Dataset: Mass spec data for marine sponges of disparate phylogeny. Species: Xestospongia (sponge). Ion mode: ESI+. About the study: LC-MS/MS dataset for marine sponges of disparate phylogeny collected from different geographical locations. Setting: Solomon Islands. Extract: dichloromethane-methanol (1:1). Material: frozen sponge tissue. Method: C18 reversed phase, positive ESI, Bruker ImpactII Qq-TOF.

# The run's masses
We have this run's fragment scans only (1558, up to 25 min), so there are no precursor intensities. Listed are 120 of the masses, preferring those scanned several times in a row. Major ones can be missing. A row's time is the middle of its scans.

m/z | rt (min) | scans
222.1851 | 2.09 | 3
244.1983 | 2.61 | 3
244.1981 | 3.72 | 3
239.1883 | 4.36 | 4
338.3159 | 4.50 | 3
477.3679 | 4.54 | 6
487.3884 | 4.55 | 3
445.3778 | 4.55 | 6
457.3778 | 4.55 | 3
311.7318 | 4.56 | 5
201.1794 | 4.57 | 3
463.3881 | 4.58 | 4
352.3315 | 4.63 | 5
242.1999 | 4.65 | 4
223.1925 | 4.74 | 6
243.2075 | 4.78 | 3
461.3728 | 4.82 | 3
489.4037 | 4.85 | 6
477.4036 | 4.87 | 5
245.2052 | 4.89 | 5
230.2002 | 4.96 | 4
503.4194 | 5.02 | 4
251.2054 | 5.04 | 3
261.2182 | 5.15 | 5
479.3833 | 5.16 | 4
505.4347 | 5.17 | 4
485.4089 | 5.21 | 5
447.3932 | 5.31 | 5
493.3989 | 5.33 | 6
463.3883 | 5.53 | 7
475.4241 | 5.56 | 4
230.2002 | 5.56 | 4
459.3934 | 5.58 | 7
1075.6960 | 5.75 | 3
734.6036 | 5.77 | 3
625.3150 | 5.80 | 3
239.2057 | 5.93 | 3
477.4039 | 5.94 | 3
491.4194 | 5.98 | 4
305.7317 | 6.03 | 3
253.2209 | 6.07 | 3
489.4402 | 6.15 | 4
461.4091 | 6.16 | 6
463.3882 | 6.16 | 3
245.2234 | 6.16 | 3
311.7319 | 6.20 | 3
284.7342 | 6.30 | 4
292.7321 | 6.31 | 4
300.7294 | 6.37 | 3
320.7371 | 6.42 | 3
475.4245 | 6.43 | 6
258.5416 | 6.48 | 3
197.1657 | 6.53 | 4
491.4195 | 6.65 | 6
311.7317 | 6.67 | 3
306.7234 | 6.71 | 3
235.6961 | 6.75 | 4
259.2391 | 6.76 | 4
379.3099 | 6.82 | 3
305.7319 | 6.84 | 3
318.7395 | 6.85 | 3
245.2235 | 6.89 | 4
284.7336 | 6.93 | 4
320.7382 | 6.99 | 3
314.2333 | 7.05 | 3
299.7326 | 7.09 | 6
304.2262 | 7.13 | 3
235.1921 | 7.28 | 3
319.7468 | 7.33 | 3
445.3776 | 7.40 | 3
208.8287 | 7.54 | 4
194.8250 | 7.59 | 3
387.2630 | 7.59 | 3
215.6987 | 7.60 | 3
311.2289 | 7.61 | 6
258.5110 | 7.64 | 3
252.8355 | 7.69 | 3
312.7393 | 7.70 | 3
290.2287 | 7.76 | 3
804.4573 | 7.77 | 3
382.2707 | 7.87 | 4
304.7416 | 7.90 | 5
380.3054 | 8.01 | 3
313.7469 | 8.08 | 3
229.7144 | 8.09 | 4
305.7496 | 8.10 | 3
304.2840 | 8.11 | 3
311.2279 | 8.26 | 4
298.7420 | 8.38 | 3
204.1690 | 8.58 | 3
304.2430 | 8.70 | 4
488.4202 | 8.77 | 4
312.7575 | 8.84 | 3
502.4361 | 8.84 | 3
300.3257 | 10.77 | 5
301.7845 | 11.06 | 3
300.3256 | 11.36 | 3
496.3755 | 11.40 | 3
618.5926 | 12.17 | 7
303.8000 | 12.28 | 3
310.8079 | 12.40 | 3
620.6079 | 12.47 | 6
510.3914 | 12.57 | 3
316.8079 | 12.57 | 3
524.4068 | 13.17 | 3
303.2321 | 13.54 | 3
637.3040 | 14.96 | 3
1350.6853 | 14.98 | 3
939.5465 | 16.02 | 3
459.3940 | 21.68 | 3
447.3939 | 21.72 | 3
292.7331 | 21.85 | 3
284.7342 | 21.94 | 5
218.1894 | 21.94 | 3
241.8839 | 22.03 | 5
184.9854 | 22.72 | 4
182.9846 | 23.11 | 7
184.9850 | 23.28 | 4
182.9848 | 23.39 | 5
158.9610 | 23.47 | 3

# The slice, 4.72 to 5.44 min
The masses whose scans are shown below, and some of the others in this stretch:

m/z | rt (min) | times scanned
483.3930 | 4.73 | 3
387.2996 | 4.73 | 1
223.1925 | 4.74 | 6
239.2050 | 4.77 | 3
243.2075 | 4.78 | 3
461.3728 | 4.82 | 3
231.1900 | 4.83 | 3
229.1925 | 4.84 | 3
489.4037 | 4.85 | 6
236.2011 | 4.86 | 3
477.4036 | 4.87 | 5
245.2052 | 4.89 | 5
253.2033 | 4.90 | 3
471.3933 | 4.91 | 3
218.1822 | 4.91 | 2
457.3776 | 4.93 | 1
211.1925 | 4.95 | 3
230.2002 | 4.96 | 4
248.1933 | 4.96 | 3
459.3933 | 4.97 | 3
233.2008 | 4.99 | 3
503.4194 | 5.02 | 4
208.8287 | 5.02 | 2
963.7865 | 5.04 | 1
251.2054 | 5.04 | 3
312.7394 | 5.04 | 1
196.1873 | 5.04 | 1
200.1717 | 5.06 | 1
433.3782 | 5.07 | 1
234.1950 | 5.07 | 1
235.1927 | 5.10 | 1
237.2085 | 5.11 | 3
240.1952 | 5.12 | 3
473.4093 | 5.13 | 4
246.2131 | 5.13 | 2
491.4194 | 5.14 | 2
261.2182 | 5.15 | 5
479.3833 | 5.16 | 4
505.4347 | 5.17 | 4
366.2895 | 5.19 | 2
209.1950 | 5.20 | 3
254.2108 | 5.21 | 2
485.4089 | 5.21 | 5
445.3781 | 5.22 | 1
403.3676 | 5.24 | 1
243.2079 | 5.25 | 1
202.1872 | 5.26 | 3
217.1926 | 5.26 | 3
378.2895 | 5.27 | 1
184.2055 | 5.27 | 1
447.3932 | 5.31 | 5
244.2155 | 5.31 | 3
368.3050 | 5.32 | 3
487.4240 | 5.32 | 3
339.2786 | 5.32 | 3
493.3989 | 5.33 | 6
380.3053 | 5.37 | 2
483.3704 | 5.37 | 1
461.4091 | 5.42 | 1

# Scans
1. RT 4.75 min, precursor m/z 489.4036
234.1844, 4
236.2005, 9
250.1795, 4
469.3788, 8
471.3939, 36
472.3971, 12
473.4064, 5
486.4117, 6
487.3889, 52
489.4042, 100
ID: Ion C30H53N2O3+, likely [M+H]+ of C30H52N2O3; structure open.

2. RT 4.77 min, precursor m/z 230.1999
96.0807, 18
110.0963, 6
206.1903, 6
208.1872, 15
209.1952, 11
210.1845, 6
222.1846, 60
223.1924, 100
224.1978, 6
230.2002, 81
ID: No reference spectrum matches. Formula: undetermined.

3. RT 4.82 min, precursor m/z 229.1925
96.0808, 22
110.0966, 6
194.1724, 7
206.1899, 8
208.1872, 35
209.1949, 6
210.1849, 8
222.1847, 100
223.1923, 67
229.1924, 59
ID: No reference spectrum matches. Formula: undetermined. By mass alone: 110.0966 C7H12N+, 96.0808 C6H10N+.

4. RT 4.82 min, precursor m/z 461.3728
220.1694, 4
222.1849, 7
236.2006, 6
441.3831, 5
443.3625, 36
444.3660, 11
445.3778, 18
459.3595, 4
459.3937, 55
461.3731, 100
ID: Ion C28H49N2O3+, likely [M+H]+ of C28H48N2O3; structure open.

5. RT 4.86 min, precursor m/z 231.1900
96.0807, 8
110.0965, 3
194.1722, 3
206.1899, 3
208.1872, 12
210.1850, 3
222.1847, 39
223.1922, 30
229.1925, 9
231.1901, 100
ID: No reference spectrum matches. Formula: undetermined.

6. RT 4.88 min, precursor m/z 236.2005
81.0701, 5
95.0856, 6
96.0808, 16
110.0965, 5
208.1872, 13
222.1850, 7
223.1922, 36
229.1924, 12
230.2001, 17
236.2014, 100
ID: Ion C15H26NO+, likely [M+H]+ of C15H25NO; structure open.
Peak assignments: 81.0701 = C6H9+ (C9H17NO lost); 95.0856 = C7H11+ (C8H15NO lost); 96.0808 = C6H10N+ (C9H16O lost); 110.0965 = C7H12N+ (C8H14O lost); 222.1850 = C14H24NO+ (CH2 lost); 236.2014 = precursor

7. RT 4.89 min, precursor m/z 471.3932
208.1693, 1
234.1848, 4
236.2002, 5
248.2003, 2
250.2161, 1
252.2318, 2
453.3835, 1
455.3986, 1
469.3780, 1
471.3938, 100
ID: Ion formula C30H51N2O2+; adduct and structure open.
Peak assignments: 208.1693 = C13H22NO+; 234.1848 = C15H24NO+; 236.2002 = C15H26NO+; 248.2003 = C16H26NO+; 250.2161 = C16H28NO+; 252.2318 = C16H30NO+; 453.3835 = C30H49N2O+ (H2O lost); 471.3938 = precursor

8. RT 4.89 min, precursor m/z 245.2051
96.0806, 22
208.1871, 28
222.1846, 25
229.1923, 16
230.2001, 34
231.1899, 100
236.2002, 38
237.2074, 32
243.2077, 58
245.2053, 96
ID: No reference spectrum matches. Formula: undetermined.

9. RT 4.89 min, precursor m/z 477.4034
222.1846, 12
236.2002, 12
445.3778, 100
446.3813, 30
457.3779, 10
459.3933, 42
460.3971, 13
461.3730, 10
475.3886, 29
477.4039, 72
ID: Ion C29H53N2O3+, likely [M+H]+ of C29H52N2O3; structure open.
Peak assignments: 222.1846 = C14H24NO+; 236.2002 = C15H26NO+; 445.3778 = C28H49N2O2+ (CH4O lost); 459.3933 = C29H51N2O2+ (H2O lost); 461.3730 = C28H49N2O3+ (CH4 lost); 477.4039 = precursor

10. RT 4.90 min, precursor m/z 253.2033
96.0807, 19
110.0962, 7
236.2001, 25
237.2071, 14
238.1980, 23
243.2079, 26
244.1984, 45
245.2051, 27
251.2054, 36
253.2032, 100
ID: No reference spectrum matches. Formula: undetermined. By mass alone: 110.0962 C7H12N+, 96.0807 C6H10N+.

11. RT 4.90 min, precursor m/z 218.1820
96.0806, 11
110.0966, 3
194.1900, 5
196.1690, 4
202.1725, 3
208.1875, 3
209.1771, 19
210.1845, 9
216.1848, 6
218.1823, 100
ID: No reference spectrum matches. Formula: undetermined.

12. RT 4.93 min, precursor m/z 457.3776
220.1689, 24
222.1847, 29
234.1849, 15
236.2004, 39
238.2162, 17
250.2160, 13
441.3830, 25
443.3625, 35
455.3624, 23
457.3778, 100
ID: Ion formula probably C29H49N2O2+.
Peak assignments: 220.1689 = C14H22NO+; 222.1847 = C14H24NO+; 234.1849 = C15H24NO+; 236.2004 = C15H26NO+; 238.2162 = C15H28NO+; 250.2160 = C16H28NO+; 443.3625 = C28H47N2O2+ (CH2 lost); 457.3778 = precursor

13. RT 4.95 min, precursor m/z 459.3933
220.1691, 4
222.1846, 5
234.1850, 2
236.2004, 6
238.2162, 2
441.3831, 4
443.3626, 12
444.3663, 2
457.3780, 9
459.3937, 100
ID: Ion formula C29H51N2O2+; adduct and structure open.
Peak assignments: 220.1691 = C14H22NO+; 222.1846 = C14H24NO+; 234.1850 = C15H24NO+; 236.2004 = C15H26NO+; 238.2162 = C15H28NO+; 441.3831 = C29H49N2O+ (H2O lost); 443.3626 = C28H47N2O2+ (CH4 lost); 459.3937 = precursor

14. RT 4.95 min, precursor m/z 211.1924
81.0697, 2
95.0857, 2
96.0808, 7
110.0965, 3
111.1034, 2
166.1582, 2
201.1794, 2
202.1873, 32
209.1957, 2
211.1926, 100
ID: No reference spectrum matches. Formula: undetermined. By mass alone: 110.0965 C7H12N+, 96.0808 C6H10N+.

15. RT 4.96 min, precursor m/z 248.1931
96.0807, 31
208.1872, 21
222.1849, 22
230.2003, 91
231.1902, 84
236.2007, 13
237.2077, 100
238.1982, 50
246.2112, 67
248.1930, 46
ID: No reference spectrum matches. Formula: undetermined.

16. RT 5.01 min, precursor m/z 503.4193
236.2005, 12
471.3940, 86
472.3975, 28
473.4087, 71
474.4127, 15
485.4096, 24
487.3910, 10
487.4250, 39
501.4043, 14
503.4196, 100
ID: Ion C31H55N2O3+, likely [M+H]+ of C31H54N2O3; structure open.
Peak assignments: 236.2005 = C15H26NO+; 471.3940 = C30H51N2O2+ (CH4O lost); 473.4087 = C30H53N2O2+ (CH2O lost); 485.4096 = C31H53N2O2+ (H2O lost); 487.3910 = C30H51N2O3+ (CH4 lost); 503.4196 = precursor

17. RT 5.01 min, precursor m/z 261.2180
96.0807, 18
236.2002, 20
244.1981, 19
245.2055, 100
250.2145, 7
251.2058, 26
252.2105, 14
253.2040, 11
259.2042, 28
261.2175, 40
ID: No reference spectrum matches. Formula: undetermined.

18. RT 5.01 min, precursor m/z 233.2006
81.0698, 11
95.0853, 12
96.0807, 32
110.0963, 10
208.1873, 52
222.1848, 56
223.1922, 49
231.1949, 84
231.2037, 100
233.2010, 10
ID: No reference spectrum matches. Formula: undetermined. By mass alone: 110.0963 C7H12N+, 96.0807 C6H10N+, 95.0853 C7H11+, 81.0698 C6H9+.

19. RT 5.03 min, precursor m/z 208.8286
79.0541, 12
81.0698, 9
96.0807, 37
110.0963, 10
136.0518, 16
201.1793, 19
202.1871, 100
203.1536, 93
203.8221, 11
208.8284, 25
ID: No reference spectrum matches. Formula: undetermined.

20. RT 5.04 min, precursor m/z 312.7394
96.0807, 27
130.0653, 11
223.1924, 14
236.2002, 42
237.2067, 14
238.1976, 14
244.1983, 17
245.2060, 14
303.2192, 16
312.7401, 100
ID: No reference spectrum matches. Formula: undetermined. By mass alone: 96.0807 C6H10N+.

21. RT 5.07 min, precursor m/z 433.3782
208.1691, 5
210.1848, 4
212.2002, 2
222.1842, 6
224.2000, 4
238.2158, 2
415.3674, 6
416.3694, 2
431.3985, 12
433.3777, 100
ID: Ion C27H49N2O2+, likely [M+H]+ of C27H48N2O2; structure open.
Peak assignments: 208.1691 = C13H22NO+; 210.1848 = C13H24NO+; 212.2002 = C13H26NO+; 222.1842 = C14H24NO+; 224.2000 = C14H26NO+; 238.2158 = C15H28NO+ (C12H21NO lost); 415.3674 = C27H47N2O+ (H2O lost); 433.3777 = precursor

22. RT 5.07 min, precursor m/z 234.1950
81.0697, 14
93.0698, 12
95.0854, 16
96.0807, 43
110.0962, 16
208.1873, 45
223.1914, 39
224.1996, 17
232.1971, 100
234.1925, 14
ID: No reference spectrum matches. Formula: undetermined. By mass alone: 110.0962 C7H12N+, 96.0807 C6H10N+, 95.0854 C7H11+, 93.0698 C7H9+, 81.0697 C6H9+.

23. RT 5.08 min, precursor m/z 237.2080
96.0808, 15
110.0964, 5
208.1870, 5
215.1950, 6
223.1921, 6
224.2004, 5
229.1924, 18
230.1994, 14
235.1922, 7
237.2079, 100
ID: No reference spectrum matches. Formula: undetermined. By mass alone: 110.0964 C7H12N+, 96.0808 C6H10N+.

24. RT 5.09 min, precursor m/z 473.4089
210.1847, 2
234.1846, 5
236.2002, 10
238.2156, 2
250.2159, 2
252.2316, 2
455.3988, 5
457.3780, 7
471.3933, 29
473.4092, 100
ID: Ion formula C30H53N2O2+; adduct and structure open.

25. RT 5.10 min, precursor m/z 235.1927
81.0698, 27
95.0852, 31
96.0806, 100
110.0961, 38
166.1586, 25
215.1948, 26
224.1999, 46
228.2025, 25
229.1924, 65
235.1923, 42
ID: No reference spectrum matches. Formula: undetermined. By mass alone: 166.1586 C11H20N+, 110.0961 C7H12N+, 96.0806 C6H10N+.

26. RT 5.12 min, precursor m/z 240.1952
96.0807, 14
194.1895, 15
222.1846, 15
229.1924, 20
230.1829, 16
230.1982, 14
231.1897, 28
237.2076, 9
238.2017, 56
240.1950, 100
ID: Ion formula probably C14H26NO2+.

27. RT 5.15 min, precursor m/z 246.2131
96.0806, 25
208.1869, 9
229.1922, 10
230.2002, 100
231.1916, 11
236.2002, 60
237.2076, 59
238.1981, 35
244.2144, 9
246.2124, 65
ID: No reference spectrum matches. Formula: undetermined.

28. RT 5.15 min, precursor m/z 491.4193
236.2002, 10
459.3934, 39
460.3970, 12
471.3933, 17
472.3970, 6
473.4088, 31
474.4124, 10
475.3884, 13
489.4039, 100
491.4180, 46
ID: Ion C30H55N2O3+, likely [M+H]+ of C30H54N2O3; structure open.

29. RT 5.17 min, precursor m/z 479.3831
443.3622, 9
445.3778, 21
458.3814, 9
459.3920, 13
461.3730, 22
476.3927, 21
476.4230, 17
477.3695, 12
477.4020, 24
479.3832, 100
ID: Ion C28H51N2O4+, likely [M+H]+ of C28H50N2O4; structure open.

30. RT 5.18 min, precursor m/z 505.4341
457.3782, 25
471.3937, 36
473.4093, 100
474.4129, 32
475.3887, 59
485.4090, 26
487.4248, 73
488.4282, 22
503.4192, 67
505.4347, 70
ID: Ion formula probably C31H57N2O3+.
Peak assignments: 457.3782 = C29H49N2O2+; 471.3937 = C30H51N2O2+; 473.4093 = C30H53N2O2+ (CH4O lost); 475.3887 = C29H51N2O3+ (C2H6 lost); 487.4248 = C31H55N2O2+ (H2O lost); 505.4347 = precursor

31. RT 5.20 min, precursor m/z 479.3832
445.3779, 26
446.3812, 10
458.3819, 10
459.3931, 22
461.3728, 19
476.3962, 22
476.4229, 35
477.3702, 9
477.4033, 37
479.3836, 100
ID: Ion C28H51N2O4+, likely [M+H]+ of C28H50N2O4; structure open.

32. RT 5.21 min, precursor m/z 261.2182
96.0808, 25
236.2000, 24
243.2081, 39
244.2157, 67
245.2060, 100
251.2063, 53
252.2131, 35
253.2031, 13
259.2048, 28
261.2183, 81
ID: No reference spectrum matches. Formula: undetermined. Precursor loses H2O to 243.2081.

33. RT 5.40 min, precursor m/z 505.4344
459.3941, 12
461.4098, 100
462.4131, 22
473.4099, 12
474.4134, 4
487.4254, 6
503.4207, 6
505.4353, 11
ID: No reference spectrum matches. Ranked ion formulas (unconfirmed): C31H57N2O3+, score 0.84. Top candidate: [M+H]+ of C31H56N2O3. If C31H57N2O3+: peaks explained: 487.4254 C31H55N2O2+, 473.4099 C30H53N2O2+, 461.4098 C29H53N2O2+, 459.3941 C29H51N2O2+. Precursor loses CH4O to 473.4099, C2H6O to 459.3941.

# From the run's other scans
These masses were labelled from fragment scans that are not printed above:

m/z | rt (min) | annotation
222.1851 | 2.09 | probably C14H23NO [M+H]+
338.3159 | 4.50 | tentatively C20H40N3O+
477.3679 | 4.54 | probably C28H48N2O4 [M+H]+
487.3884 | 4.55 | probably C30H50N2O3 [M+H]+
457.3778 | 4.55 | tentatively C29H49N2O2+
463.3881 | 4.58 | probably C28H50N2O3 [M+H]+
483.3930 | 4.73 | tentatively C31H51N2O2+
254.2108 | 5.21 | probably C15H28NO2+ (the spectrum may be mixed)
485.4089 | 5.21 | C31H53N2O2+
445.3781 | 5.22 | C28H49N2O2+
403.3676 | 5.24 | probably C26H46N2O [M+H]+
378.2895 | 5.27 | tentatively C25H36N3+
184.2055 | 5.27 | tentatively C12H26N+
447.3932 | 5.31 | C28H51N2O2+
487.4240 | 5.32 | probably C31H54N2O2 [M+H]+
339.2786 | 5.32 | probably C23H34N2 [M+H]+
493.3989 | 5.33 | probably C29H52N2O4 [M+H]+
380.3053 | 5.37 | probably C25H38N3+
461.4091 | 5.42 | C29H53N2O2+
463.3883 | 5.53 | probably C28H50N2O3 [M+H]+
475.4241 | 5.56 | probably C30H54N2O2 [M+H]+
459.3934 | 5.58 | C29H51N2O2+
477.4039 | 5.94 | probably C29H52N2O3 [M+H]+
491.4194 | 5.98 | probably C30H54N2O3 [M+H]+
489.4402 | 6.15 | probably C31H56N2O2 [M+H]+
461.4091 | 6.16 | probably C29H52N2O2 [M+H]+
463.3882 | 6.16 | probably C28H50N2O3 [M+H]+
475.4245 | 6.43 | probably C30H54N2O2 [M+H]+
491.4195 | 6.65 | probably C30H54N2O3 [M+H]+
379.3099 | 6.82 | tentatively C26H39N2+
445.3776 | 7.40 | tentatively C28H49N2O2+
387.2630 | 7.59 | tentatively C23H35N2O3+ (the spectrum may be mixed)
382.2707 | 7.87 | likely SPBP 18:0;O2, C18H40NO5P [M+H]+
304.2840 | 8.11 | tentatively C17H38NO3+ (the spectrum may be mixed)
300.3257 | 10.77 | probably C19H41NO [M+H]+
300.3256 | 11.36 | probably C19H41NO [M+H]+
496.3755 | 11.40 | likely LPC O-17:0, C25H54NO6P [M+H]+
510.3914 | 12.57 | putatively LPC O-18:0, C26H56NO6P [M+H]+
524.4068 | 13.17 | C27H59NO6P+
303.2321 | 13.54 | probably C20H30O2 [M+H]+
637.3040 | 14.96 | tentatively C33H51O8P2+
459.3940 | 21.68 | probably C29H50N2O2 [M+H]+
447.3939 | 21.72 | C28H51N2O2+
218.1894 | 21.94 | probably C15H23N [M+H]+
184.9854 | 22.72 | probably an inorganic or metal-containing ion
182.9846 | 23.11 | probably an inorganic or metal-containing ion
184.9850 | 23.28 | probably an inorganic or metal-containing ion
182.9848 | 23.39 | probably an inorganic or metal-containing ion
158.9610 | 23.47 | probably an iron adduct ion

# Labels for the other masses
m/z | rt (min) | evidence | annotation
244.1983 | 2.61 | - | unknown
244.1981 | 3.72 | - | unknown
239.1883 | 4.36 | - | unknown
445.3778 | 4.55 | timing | probably [M+H-H2O]+ of the molecule that gives 463.3881 (C28H50N2O3)
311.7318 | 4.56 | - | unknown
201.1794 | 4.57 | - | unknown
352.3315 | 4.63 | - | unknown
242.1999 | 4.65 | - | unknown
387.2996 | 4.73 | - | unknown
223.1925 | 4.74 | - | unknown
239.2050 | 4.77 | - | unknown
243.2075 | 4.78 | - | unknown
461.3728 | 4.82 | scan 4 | probably C28H48N2O3 [M+H]+
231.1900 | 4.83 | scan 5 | unknown
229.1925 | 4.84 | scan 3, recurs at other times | unknown (perhaps background, or a peak's tail)
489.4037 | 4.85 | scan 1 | probably C30H52N2O3 [M+H]+
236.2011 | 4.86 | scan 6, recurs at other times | probably C15H25NO [M+H]+ (perhaps background, or a peak's tail)
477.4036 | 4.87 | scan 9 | probably C29H52N2O3 [M+H]+
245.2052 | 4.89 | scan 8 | unknown
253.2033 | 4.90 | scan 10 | unknown
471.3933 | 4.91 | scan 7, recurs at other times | C30H51N2O2+ (perhaps background, or a peak's tail)
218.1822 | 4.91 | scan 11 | unknown
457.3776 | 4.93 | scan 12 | tentatively C29H49N2O2+
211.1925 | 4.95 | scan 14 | unknown
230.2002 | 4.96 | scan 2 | unknown
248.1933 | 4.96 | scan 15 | unknown
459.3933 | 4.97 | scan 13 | C29H51N2O2+
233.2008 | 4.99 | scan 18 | unknown
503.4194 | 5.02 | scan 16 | probably C31H54N2O3 [M+H]+
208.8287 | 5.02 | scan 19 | unknown
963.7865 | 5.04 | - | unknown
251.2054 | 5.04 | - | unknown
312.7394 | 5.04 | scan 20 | unknown
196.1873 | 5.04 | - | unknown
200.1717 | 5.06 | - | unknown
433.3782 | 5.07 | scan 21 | probably C27H48N2O2 [M+H]+
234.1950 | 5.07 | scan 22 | unknown
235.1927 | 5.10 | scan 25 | unknown
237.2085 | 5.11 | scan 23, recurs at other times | unknown (perhaps background, or a peak's tail)
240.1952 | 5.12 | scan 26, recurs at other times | tentatively C14H26NO2+ (perhaps background, or a peak's tail)
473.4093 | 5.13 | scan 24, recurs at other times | probably C30H53N2O2+ (perhaps background, or a peak's tail)
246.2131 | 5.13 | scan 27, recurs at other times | unknown (perhaps background, or a peak's tail)
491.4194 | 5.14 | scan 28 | probably C30H54N2O3 [M+H]+
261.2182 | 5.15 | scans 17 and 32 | unknown
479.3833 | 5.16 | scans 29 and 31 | probably C28H50N2O4 [M+H]+
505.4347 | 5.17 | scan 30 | tentatively C31H57N2O3+
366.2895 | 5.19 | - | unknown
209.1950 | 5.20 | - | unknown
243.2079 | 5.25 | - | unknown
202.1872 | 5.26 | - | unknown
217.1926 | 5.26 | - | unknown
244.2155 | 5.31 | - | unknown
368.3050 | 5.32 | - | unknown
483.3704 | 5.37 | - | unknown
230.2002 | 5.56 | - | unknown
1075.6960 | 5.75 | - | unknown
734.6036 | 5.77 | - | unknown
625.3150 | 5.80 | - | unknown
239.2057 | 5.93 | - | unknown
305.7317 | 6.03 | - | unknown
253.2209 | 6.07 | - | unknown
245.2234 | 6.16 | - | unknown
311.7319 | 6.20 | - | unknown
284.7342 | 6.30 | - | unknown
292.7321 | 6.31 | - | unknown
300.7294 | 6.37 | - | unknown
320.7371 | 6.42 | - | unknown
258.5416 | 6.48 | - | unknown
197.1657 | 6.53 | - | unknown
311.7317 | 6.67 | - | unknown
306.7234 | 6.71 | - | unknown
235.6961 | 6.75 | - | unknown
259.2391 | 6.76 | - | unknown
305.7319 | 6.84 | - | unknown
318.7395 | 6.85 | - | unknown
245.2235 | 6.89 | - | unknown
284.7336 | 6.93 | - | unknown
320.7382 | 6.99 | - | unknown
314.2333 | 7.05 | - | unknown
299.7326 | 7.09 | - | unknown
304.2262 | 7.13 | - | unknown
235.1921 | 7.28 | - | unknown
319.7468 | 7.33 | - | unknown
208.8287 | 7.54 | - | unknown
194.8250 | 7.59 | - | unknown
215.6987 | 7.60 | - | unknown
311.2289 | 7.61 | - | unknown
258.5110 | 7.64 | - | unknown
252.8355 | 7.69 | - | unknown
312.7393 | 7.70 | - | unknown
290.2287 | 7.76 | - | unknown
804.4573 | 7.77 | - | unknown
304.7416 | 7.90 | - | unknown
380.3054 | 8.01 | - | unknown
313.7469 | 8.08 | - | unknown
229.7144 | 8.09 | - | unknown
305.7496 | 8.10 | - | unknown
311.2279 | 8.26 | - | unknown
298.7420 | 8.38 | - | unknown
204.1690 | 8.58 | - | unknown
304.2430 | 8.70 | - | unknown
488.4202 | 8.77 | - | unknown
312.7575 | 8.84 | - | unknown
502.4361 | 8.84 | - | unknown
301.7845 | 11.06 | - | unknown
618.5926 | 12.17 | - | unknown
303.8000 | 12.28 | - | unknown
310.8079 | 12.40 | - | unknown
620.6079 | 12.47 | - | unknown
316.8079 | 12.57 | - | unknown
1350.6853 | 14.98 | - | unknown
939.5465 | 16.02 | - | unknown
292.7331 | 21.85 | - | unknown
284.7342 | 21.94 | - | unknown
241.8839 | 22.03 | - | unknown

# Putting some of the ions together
- At 4.58 min, 2 masses probably come from one molecule, C28H50N2O3: 463.3881 [M+H]+ and 445.3778 [M+H-H2O]+.